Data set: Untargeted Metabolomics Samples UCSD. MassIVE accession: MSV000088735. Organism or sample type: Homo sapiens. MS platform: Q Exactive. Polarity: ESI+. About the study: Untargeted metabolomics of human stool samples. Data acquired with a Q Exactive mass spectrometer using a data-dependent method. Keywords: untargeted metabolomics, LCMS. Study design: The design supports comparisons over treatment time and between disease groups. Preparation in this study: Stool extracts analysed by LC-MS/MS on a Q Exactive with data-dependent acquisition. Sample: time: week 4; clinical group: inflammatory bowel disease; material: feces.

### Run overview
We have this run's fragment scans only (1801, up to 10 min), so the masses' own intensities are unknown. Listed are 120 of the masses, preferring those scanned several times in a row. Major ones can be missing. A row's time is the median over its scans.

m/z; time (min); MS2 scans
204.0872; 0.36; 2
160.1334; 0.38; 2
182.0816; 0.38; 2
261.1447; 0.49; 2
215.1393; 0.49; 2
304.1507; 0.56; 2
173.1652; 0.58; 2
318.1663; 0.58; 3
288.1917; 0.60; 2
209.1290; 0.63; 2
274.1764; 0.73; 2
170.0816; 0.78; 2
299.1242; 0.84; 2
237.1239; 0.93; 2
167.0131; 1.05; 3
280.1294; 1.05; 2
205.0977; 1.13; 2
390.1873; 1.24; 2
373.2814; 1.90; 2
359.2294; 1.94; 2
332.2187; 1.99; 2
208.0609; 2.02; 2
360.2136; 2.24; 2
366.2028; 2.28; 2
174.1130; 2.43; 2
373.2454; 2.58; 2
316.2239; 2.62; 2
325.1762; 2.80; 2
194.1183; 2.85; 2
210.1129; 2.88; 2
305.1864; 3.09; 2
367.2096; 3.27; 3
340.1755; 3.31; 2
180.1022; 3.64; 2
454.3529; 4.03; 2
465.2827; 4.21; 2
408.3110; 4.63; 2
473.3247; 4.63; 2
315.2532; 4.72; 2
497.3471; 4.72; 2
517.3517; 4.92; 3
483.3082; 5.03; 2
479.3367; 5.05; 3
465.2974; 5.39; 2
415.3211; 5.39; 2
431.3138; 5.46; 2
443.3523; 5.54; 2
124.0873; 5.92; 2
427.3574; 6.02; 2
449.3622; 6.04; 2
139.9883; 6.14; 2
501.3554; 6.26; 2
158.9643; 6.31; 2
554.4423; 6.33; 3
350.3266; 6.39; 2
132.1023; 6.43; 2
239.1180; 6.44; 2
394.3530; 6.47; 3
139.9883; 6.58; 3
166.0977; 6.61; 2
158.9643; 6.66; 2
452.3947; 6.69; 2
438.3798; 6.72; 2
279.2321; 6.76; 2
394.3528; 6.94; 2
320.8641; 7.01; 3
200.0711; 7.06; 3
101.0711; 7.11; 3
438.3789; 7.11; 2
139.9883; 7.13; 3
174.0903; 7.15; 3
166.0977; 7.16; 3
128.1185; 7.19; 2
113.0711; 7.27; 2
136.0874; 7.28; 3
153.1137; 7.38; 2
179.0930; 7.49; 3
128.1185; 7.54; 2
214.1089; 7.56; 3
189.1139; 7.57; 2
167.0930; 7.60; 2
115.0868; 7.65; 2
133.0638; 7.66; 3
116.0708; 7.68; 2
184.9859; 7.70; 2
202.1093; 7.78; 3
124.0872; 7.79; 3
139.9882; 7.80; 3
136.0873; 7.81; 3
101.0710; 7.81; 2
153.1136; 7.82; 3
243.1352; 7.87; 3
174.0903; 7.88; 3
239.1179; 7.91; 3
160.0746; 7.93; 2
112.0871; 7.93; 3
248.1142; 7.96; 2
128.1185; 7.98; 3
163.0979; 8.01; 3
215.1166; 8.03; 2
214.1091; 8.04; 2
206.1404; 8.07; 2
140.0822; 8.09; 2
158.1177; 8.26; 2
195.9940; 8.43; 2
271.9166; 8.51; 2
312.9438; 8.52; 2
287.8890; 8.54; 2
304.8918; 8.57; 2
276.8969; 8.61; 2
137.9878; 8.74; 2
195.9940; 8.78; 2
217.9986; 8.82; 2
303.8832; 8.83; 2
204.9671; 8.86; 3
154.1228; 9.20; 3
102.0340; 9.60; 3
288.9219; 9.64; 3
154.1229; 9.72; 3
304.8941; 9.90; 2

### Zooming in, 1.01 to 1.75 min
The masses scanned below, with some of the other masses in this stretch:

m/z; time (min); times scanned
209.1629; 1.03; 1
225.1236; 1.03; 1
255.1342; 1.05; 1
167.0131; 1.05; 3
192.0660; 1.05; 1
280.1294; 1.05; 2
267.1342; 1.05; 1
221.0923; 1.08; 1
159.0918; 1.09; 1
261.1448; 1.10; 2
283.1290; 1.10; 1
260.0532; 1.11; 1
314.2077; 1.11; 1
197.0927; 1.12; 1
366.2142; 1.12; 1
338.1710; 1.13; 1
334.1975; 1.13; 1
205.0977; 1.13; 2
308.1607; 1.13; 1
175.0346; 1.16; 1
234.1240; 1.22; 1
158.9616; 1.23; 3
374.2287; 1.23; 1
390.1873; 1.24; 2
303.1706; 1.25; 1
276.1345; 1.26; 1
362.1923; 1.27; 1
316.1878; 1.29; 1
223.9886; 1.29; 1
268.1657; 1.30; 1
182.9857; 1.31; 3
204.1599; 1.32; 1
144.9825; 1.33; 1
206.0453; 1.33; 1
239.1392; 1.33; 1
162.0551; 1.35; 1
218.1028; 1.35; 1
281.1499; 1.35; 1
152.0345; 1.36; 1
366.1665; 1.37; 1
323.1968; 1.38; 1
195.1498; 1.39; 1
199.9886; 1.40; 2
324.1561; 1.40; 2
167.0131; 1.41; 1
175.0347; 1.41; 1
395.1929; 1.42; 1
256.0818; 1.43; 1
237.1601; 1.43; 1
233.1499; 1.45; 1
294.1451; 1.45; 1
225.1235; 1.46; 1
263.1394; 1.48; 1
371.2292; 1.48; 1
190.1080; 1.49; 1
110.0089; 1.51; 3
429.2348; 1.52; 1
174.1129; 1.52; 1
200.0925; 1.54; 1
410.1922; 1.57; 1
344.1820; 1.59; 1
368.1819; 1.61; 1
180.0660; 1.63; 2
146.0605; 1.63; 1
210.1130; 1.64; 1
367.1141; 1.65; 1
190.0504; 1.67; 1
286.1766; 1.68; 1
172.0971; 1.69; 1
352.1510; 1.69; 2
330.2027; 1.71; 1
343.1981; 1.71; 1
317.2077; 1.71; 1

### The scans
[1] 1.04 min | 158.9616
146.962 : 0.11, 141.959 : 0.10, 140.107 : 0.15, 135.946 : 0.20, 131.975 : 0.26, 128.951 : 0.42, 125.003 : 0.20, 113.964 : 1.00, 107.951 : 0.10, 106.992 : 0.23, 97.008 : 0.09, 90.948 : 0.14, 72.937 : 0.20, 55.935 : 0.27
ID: Reads as salt cluster ion. Confidence 0.80.

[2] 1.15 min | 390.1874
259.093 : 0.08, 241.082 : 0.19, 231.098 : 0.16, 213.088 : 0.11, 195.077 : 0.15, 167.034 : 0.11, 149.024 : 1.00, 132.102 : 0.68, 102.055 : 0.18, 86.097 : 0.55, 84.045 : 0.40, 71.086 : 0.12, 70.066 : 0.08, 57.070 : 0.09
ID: Tentatively Glu-Glu-Leu, CC(C)CC(NC(=O)C(CCC(=O)O)NC(=O)C(N)CCC(=O)O)C(=O)O or a related isomer (C16H27N3O8, [M+H]+). Confidence 0.52.
Fragment ions:
57.070: C4H9+
70.066: C4H8N+
71.086: C5H11+
84.045: C4H6NO+
86.097: C5H12N+
102.055: C4H8NO2+
132.102: C6H14NO2+
149.024: C8H5O3+
167.034: C8H7O4+
195.077: C9H11N2O3+
213.088: C9H13N2O4+
231.098: C9H15N2O5+
241.082: C10H13N2O5+
259.093: C10H15N2O6+
Candidates for C16H27N3O8 [M+H]+, with the chance of each:
Glu-Glu-Leu, CC(C)CC(NC(=O)C(CCC(=O)O)NC(=O)C(N)CCC(=O)O)C(=O)O: 0.34
Glu-Glu-Ile, CCC(C)C(NC(=O)C(CCC(=O)O)NC(=O)C(N)CCC(=O)O)C(=O)O: 0.10
other: 0.56

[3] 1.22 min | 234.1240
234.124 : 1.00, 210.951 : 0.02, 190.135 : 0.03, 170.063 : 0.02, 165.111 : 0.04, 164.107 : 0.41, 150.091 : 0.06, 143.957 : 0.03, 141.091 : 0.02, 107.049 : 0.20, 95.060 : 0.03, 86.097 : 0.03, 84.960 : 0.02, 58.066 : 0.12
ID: Ion C12H16N3O2+, likely [M+H]+ of C12H15N3O2; structure open. Confidence 0.73.
Fragment ions:
58.066: C3H8N+
86.097: C5H12N+
95.060: C5H7N2+
107.049: C7H7O+
141.091: C8H13O2+ (C4H3N3 lost)
150.091: C9H12NO+ (C3H4N2O lost)
164.107: C10H14NO+ (C2H2N2O lost)
190.135: C11H16N3+ (CO2 lost)
234.124: precursor
Candidates for C12H15N3O2 [M+H]+, with the chance of each:
CC1(C)C(=O)NC(=N)N1Cc1cccc(O)c1: 0.05
CN1C(N)=NC(=O)C1(C)Cc1ccc(O)cc1 (in silico): 0.05
CC1(CCc2ccc(O)cc2)NC(=O)NC1=N: 0.03
other: 0.87

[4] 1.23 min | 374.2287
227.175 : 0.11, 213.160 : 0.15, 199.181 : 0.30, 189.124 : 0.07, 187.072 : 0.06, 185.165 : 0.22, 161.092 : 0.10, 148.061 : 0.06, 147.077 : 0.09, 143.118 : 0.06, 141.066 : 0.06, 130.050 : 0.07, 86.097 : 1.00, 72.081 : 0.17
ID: Ion C17H32N3O6+, likely [M+H]+ of C17H31N3O6; structure open. Confidence 0.97.
Fragment ions:
72.081: C4H10N+
86.097: C5H12N+
130.050: C5H8NO3+
141.066: C6H9N2O2+
143.118: C7H15N2O+
147.077: C5H11N2O3+
148.061: C5H10NO4+
161.092: C6H13N2O3+
185.165: C10H21N2O+
187.072: C7H11N2O4+
189.124: C8H17N2O3+
199.181: C11H23N2O+
213.160: C11H21N2O2+
227.175: C12H23N2O2+
Candidates for C17H31N3O6 [M+H]+, with the chance of each:
Leu-Leu-Glu, CC(C)CC(N)C(=O)NC(CC(C)C)C(=O)NC(CCC(=O)O)C(=O)O: 0.11
Ile-Leu-Glu, CCC(C)C(N)C(=O)NC(CC(C)C)C(=O)NC(CCC(=O)O)C(=O)O: 0.06
Ile-Ile-Glu, CCC(C)C(N)C(=O)NC(C(=O)NC(CCC(=O)O)C(=O)O)C(C)CC: 0.04
other: 0.79

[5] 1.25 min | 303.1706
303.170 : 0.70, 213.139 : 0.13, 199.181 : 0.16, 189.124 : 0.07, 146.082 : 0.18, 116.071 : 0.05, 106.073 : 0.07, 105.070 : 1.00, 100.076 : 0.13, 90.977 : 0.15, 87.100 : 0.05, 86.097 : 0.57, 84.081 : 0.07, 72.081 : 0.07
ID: Ion formula probably C17H23N2O3+. Confidence 0.51.
Fragment ions:
72.081: C4H10N+
84.081: C5H10N+
86.097: C5H12N+
100.076: C5H10NO+
105.070: C8H9+
116.071: C5H10NO2+
146.082: C6H12NO3+
189.124: C8H17N2O3+
213.139: C14H17N2+ (C3H6O3 lost)
303.170: precursor

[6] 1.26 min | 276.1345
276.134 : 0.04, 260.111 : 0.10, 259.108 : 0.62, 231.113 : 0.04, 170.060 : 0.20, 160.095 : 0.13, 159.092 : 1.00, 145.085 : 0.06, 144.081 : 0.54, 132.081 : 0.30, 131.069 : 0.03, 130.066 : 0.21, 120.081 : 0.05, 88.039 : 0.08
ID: Likely tryptophylalanine, CC(NC(=O)C(N)Cc1c[nH]c2ccccc12)C(=O)O or a close isomer (C14H17N3O3, [M+H]+). Confidence 0.75.
Fragment ions:
88.039: C3H6NO2+
120.081: C8H10N+
130.066: C9H8N+
132.081: C9H10N+
144.081: C10H10N+
159.092: C10H11N2+
170.060: C11H8NO+
259.108: C14H15N2O3+ (NH3 lost)
276.134: precursor

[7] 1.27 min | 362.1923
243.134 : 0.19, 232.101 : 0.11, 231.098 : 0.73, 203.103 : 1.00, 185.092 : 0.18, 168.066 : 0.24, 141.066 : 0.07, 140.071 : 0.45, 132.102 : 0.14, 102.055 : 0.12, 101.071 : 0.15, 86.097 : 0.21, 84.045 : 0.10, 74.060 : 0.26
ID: Ion C15H28N3O7+, likely [M+H]+ of C15H27N3O7; structure open. Confidence 0.96.
Fragment ions:
74.060: C3H8NO+
84.045: C4H6NO+
86.097: C5H12N+
101.071: C4H9N2O+
102.055: C4H8NO2+
132.102: C6H14NO2+
140.071: C7H10NO2+
141.066: C6H9N2O2+
168.066: C8H10NO3+
185.092: C8H13N2O3+
203.103: C8H15N2O4+
231.098: C9H15N2O5+
243.134: C11H19N2O4+
Candidates for C15H27N3O7 [M+H]+, with the chance of each:
Thr-Glu-Leu, CC(C)CC(NC(=O)C(CCC(=O)O)NC(=O)C(N)C(C)O)C(=O)O: 0.25
Thr-Glu-Ile, CCC(C)C(NC(=O)C(CCC(=O)O)NC(=O)C(N)C(C)O)C(=O)O: 0.09
other: 0.66

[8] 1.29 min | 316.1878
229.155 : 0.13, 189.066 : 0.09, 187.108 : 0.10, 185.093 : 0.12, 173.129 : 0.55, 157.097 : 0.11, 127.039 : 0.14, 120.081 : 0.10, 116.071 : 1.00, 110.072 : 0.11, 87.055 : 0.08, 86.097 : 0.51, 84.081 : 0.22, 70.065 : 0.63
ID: Tentatively Ser-Leu-Pro, CC(C)CC(NC(=O)C(N)CO)C(=O)N1CCCC1C(=O)O or a related isomer (C14H25N3O5, [M+H]+). Confidence 0.51.
Fragment ions:
70.065: C4H8N+
84.081: C5H10N+
86.097: C5H12N+
87.055: C3H7N2O+
110.072: C5H8N3+
116.071: C5H10NO2+
120.081: C8H10N+
127.039: C6H7O3+
157.097: C7H13N2O2+
173.129: C8H17N2O2+
185.093: C8H13N2O3+
187.108: C8H15N2O3+
229.155: C11H21N2O3+ (C3H5NO2 lost)
Candidates for C14H25N3O5 [M+H]+, with the chance of each:
Ser-Leu-Pro, CC(C)CC(NC(=O)C(N)CO)C(=O)N1CCCC1C(=O)O: 0.08
Ser-Ile-Pro, CCC(C)C(NC(=O)C(N)CO)C(=O)N1CCCC1C(=O)O: 0.04
other: 0.88

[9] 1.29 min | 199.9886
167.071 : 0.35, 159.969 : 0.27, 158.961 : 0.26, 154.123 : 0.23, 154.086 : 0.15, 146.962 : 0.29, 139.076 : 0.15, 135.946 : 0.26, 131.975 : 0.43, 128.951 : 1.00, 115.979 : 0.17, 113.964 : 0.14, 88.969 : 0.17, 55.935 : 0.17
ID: Reads as inorganic or metal-containing ion. Confidence 0.80.

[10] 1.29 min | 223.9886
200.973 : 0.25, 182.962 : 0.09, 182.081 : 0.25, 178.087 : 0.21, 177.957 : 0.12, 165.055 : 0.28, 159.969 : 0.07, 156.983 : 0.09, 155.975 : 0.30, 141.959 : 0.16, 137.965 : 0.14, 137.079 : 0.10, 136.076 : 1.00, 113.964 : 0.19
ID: Reads as iron adduct ion (FeC7H8N2O3+). Confidence 0.93.

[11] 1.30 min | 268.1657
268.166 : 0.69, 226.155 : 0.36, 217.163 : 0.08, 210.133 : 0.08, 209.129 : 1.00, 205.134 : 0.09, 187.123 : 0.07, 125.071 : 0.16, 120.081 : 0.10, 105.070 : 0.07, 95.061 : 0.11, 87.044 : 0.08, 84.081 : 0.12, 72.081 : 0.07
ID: Ion C13H22N3O3+, likely [M+H]+ of C13H21N3O3; structure open. Confidence 0.80.
Fragment ions:
72.081: C4H10N+
84.081: C5H10N+
87.044: C4H7O2+
95.061: C5H7N2+
105.070: C8H9+
120.081: C8H10N+
125.071: C6H9N2O+
187.123: C12H15N2+
205.134: C12H17N2O+ (CH5NO2 lost)
209.129: C11H17N2O2+ (C2H5NO lost)
226.155: C11H20N3O2+ (C2H2O lost)
268.166: precursor

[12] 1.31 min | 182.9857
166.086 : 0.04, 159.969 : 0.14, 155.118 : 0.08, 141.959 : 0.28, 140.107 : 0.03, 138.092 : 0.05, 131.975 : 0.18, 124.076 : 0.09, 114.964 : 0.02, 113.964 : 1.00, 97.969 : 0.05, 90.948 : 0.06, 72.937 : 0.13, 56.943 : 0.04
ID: Reads as inorganic or metal-containing ion. Confidence 0.80.

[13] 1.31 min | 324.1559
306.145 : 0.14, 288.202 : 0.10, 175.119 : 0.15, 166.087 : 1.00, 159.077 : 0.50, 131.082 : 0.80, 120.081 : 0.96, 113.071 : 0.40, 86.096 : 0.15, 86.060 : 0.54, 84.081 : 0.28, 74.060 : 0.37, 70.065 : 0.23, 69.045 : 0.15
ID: Tentatively Gly-Thr-Phe, CC(O)C(NC(=O)CN)C(=O)NC(Cc1ccccc1)C(=O)O or a related isomer (C15H21N3O5, [M+H]+). Confidence 0.61. Class: Carboxylic acids and derivatives.
Fragment ions:
69.045: C3H5N2+
70.065: C4H8N+
74.060: C3H8NO+
84.081: C5H10N+
86.060: C4H8NO+
86.096: C5H12N+
113.071: C5H9N2O+
120.081: C8H10N+
131.082: C5H11N2O2+
159.077: C6H11N2O3+
166.087: C9H12NO2+
306.145: C15H20N3O4+ (H2O lost)

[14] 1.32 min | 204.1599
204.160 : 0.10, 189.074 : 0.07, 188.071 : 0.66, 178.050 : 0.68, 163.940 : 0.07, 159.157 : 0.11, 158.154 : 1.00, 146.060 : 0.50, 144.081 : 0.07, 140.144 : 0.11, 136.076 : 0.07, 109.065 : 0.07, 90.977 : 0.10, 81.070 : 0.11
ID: Ion C10H22NO3+, likely [M+H]+ of C10H21NO3; structure open. Some main peaks are unassigned, so the spectrum may be mixed.

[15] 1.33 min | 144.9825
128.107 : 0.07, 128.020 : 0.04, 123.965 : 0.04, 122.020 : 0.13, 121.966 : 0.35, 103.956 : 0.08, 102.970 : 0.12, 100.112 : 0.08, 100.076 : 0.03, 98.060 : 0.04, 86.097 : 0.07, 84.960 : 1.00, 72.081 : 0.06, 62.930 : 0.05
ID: Reads as inorganic or metal-containing ion. Confidence 0.80.

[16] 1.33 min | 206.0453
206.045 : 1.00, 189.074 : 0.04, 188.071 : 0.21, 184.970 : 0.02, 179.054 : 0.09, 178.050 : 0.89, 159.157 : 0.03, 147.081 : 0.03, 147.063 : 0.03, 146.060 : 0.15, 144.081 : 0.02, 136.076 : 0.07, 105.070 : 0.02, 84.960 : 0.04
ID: Likely xanthurenic acid, O=C(O)c1cc(O)c2cccc(O)c2n1 (C10H7NO4, [M+H]+). Confidence 0.74.
Fragment ions:
178.050: C9H8NO3+ (CO lost)
206.045: precursor
Candidates for C10H7NO4 [M+H]+, with the chance of each:
xanthurenic acid, O=C(O)c1cc(O)c2cccc(O)c2n1: 0.74
other: 0.26

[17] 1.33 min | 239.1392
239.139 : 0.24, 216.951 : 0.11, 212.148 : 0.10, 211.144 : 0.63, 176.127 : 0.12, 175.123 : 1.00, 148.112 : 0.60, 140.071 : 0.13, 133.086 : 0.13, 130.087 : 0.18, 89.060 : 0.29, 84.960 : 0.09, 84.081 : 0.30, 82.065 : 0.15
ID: Ion formula probably C12H19N2O3+. Confidence 0.82.
Fragment ions:
82.065: C5H8N+
84.081: C5H10N+
130.087: C6H12NO2+
140.071: C7H10NO2+ (C5H9NO lost)
148.112: C10H14N+ (C2H5NO3 lost)
175.123: C11H15N2+ (CH2O2 + H2O lost)
211.144: C11H19N2O2+ (CO lost)
239.139: precursor
Candidates for C12H18N2O3 [M+H]+, with the chance of each:
2-amino-6-(2-formyl-5-methylpyrrol-1-yl)hexanoic acid, Cc1ccc(C=O)n1CCCCC(N)C(=O)O (in silico): 0.19
other: 0.81

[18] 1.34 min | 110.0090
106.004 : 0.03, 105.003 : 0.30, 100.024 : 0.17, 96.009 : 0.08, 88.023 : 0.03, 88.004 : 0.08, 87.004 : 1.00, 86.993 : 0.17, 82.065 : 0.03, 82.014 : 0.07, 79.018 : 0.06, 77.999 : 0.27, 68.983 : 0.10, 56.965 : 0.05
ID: Reads as magnesium adduct ion (MgC3H4NO2+). Confidence 0.94.

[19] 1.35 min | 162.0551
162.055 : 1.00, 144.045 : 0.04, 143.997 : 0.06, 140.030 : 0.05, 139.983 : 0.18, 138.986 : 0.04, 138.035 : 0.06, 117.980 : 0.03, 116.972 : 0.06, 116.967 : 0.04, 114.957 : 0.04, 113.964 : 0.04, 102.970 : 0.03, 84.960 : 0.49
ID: Reads as metal adduct ion. Confidence 0.53.

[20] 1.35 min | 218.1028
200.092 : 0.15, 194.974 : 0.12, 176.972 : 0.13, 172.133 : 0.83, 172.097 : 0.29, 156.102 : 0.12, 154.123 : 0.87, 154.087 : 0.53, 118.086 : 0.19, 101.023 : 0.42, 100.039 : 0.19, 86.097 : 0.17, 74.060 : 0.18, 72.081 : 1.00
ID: [M+H]+ of C9H15NO5; best candidate, uncertain: 2-(3-carboxypropanoylamino)-3-methylbutanoic acid, CC(C)C(NC(=O)CCC(=O)O)C(=O)O. Confidence 0.62.
Fragment ions:
72.081: C4H10N+
74.060: C3H8NO+
86.097: C5H12N+
100.039: C4H6NO2+
101.023: C4H5O3+
118.086: C5H12NO2+
154.087: C8H12NO2+ (CH2O2 + H2O lost)
156.102: C8H14NO2+ (CH2O3 lost)
172.097: C8H14NO3+ (CH2O2 lost)
200.092: C9H14NO4+ (H2O lost)
Candidates for C9H15NO5 [M+H]+, with the chance of each:
2-(3-carboxypropanoylamino)-3-methylbutanoic acid, CC(C)C(NC(=O)CCC(=O)O)C(=O)O: 0.62
other: 0.38

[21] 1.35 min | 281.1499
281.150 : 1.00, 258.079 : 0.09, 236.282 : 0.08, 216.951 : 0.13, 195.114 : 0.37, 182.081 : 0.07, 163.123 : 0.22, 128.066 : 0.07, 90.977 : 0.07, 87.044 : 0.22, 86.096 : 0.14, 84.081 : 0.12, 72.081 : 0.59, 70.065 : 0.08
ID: Ion formula probably C14H21N2O4+. This ion alone may not settle the call. Confidence 0.86.
Fragment ions:
70.065: C4H8N+
72.081: C4H10N+
84.081: C5H10N+
86.096: C5H12N+
87.044: C4H7O2+
163.123: C10H15N2+
182.081: C9H12NO3+ (C5H9NO lost)
195.114: C10H15N2O2+ (C4H6O2 lost)
281.150: precursor

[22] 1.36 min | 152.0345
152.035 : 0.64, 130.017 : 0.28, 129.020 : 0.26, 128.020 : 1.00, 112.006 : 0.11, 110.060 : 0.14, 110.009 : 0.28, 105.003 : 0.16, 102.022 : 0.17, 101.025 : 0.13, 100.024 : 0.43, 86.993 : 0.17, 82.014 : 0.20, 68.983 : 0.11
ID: Ion formula probably C7H6NO3+. Possibly formed in the source. Some main peaks are unassigned, so the spectrum may be mixed.

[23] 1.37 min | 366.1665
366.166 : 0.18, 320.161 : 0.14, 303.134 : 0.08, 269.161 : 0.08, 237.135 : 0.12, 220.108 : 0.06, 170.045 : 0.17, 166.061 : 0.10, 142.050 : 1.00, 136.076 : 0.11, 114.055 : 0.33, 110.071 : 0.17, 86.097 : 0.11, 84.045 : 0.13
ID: Ion formula probably C17H24N3O6+. Confidence 0.57.
Fragment ions:
84.045: C4H6NO+
86.097: C5H12N+
110.071: C5H8N3+
114.055: C5H8NO2+
136.076: C8H10NO+
142.050: C6H8NO3+
166.061: C7H8N3O2+
170.045: C7H8NO4+
220.108: C11H14N3O2+
303.134: C16H19N2O4+ (CH5NO2 lost)
320.161: C16H22N3O4+ (CH2O2 lost)
366.166: precursor

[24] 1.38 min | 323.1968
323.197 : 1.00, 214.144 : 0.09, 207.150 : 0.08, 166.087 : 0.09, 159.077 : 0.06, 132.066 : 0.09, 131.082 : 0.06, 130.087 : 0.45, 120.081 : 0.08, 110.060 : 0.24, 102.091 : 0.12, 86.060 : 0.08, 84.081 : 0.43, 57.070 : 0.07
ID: Ion formula probably C17H27N2O4+. Confidence 0.73.
Fragment ions:
57.070: C4H9+
84.081: C5H10N+
86.060: C4H8NO+
102.091: C5H12NO+
110.060: C6H8NO+
120.081: C8H10N+
130.087: C6H12NO2+
131.082: C5H11N2O2+
132.066: C5H10NO3+
159.077: C6H11N2O3+
166.087: C9H12NO2+
207.150: C12H19N2O+
214.144: C11H20NO3+
323.197: precursor

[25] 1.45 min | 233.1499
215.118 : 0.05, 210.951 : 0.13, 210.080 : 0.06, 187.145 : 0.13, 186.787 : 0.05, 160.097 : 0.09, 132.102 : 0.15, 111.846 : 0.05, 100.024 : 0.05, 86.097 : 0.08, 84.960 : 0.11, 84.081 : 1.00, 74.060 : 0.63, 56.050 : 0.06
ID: Ion C10H21N2O4+, likely [M+H]+ of C10H20N2O4; structure open. Confidence 0.90.
Fragment ions:
56.050: C3H6N+
74.060: C3H8NO+
84.081: C5H10N+
86.097: C5H12N+
132.102: C6H14NO2+
160.097: C7H14NO3+ (C3H7NO lost)
187.145: C9H19N2O2+ (CH2O2 lost)

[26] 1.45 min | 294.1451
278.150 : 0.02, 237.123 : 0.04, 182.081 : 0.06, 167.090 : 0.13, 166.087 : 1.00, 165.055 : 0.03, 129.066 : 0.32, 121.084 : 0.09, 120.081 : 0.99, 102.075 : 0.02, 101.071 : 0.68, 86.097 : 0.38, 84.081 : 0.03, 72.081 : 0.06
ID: Ion C14H20N3O4+, likely [M+H]+ of C14H19N3O4; structure open. Confidence 1.00.
Fragment ions:
72.081: C4H10N+
86.097: C5H12N+
101.071: C4H9N2O+
120.081: C8H10N+
129.066: C5H9N2O2+
166.087: C9H12NO2+
182.081: C9H12NO3+
237.123: C12H17N2O3+ (C2H3NO lost)

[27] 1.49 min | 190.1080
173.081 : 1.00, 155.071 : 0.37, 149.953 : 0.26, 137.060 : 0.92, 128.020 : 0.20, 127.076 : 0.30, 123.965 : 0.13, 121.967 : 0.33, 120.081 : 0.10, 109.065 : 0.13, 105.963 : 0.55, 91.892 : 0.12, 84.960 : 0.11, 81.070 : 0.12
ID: Ion C8H16NO4+, likely [M+NH4]+ of C8H12O4; structure open. Confidence 0.90.
Fragment ions:
81.070: C6H9+
109.065: C7H9O+
127.076: C7H11O2+ (CH5NO2 lost)
137.060: C8H9O2+ (2 H2O + NH3 lost)
155.071: C8H11O3+ (H2O + NH3 lost)
173.081: C8H13O4+ (NH3 lost)

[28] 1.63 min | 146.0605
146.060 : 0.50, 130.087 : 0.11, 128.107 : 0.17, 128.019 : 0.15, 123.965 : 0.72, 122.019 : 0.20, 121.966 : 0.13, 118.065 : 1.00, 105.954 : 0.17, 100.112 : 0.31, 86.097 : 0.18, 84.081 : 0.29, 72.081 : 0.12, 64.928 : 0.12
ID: The ion is C9H8NO+. Some main peaks are unassigned, so the spectrum may be mixed.

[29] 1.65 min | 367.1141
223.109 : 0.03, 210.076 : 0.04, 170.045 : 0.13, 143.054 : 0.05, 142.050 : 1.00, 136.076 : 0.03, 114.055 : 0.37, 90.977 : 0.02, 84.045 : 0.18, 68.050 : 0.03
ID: Ion formula probably C16H19N2O8+. Confidence 0.61.
Fragment ions:
84.045: C4H6NO+
114.055: C5H8NO2+
142.050: C6H8NO3+
170.045: C7H8NO4+

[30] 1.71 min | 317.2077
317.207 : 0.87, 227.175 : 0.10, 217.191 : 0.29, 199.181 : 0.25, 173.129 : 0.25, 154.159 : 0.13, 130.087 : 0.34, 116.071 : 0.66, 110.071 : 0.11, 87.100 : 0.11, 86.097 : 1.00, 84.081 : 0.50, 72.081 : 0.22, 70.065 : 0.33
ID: Ion C15H29N2O5+, likely [M+H]+ of C15H28N2O5; structure open. Confidence 0.80.
Fragment ions:
70.065: C4H8N+
72.081: C4H10N+
84.081: C5H10N+
86.097: C5H12N+
116.071: C5H10NO2+
130.087: C6H12NO2+
154.159: C10H20N+
173.129: C8H17N2O2+
199.181: C11H23N2O+
217.191: C11H25N2O2+
227.175: C12H23N2O2+ (C3H6O3 lost)
317.207: precursor

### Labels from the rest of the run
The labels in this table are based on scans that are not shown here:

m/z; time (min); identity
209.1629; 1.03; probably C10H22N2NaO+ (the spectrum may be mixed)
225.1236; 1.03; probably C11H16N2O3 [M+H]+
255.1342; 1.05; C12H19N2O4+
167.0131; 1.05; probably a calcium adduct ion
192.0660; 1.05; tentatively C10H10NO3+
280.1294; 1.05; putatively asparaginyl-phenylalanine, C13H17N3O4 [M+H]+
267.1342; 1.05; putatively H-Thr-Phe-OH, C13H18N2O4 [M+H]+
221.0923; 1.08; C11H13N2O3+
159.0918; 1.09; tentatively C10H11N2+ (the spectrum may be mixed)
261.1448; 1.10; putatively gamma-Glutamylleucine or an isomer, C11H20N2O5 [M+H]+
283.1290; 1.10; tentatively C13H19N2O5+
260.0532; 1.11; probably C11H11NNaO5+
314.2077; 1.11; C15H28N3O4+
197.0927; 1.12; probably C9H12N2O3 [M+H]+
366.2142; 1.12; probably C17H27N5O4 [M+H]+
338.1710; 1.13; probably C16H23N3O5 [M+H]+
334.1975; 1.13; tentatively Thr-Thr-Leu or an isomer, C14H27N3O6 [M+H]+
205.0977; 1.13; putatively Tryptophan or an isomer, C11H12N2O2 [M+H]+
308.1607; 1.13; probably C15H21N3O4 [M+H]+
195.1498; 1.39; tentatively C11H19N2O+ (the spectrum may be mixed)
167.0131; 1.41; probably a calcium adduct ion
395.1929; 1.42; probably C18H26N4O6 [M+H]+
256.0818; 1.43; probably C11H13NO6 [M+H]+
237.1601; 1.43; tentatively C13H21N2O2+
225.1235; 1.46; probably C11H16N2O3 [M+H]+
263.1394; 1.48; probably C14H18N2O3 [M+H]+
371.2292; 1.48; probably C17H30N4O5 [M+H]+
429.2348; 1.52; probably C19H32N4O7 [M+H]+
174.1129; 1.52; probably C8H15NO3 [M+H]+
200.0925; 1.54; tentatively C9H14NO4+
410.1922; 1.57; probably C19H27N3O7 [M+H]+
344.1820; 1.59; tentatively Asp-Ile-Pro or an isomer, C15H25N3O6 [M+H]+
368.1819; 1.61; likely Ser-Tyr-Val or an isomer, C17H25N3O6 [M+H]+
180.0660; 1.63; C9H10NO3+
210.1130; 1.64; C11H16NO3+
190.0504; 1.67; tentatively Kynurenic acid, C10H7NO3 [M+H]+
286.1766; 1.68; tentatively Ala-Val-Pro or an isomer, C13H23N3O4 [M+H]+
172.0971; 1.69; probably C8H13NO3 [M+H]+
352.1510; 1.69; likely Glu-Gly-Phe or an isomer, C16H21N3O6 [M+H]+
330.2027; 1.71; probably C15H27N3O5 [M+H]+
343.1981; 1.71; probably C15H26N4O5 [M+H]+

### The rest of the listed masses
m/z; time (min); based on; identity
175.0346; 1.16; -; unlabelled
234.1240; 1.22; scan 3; probably C12H15N3O2 [M+H]+
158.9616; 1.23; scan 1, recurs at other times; probably a salt cluster ion (perhaps background, or a peak's tail)
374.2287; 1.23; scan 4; probably C17H31N3O6 [M+H]+
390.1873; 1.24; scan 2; tentatively Glu-Glu-Leu or an isomer, C16H27N3O8 [M+H]+
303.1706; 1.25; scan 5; tentatively C17H23N2O3+
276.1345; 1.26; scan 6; likely tryptophylalanine or an isomer, C14H17N3O3 [M+H]+
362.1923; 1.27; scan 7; probably C15H27N3O7 [M+H]+
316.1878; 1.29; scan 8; tentatively Ser-Leu-Pro or an isomer, C14H25N3O5 [M+H]+
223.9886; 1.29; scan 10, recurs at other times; probably an iron adduct ion (perhaps background, or a peak's tail)
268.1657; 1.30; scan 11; probably C13H21N3O3 [M+H]+
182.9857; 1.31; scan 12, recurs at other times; probably an inorganic or metal-containing ion (perhaps background, or a peak's tail)
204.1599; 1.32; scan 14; probably C10H21NO3 [M+H]+ (the spectrum may be mixed)
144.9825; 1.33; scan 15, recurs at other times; probably an inorganic or metal-containing ion (perhaps background, or a peak's tail)
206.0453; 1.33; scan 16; likely xanthurenic acid, C10H7NO4 [M+H]+
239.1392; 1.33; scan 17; tentatively C12H19N2O3+
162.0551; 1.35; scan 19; probably a metal adduct ion
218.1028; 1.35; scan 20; tentatively 2-(3-carboxypropanoylamino)-3-methylbutanoic acid, C9H15NO5 [M+H]+
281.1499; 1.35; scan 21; tentatively C14H21N2O4+
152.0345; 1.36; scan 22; tentatively C7H6NO3+ (the spectrum may be mixed)
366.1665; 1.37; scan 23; tentatively C17H24N3O6+
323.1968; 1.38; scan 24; tentatively C17H27N2O4+
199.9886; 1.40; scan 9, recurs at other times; probably an inorganic or metal-containing ion (perhaps background, or a peak's tail)
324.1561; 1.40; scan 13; tentatively Gly-Thr-Phe or an isomer, C15H21N3O5 [M+H]+
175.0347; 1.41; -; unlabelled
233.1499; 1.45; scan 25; probably C10H20N2O4 [M+H]+
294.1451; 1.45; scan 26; probably C14H19N3O4 [M+H]+
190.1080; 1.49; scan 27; probably C8H12O4 [M+NH4]+
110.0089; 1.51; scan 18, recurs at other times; probably a magnesium adduct ion (perhaps background, or a peak's tail)
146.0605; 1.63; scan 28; probably C9H8NO+ (the spectrum may be mixed)
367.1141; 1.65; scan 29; tentatively C16H19N2O8+
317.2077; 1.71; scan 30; probably C15H28N2O5 [M+H]+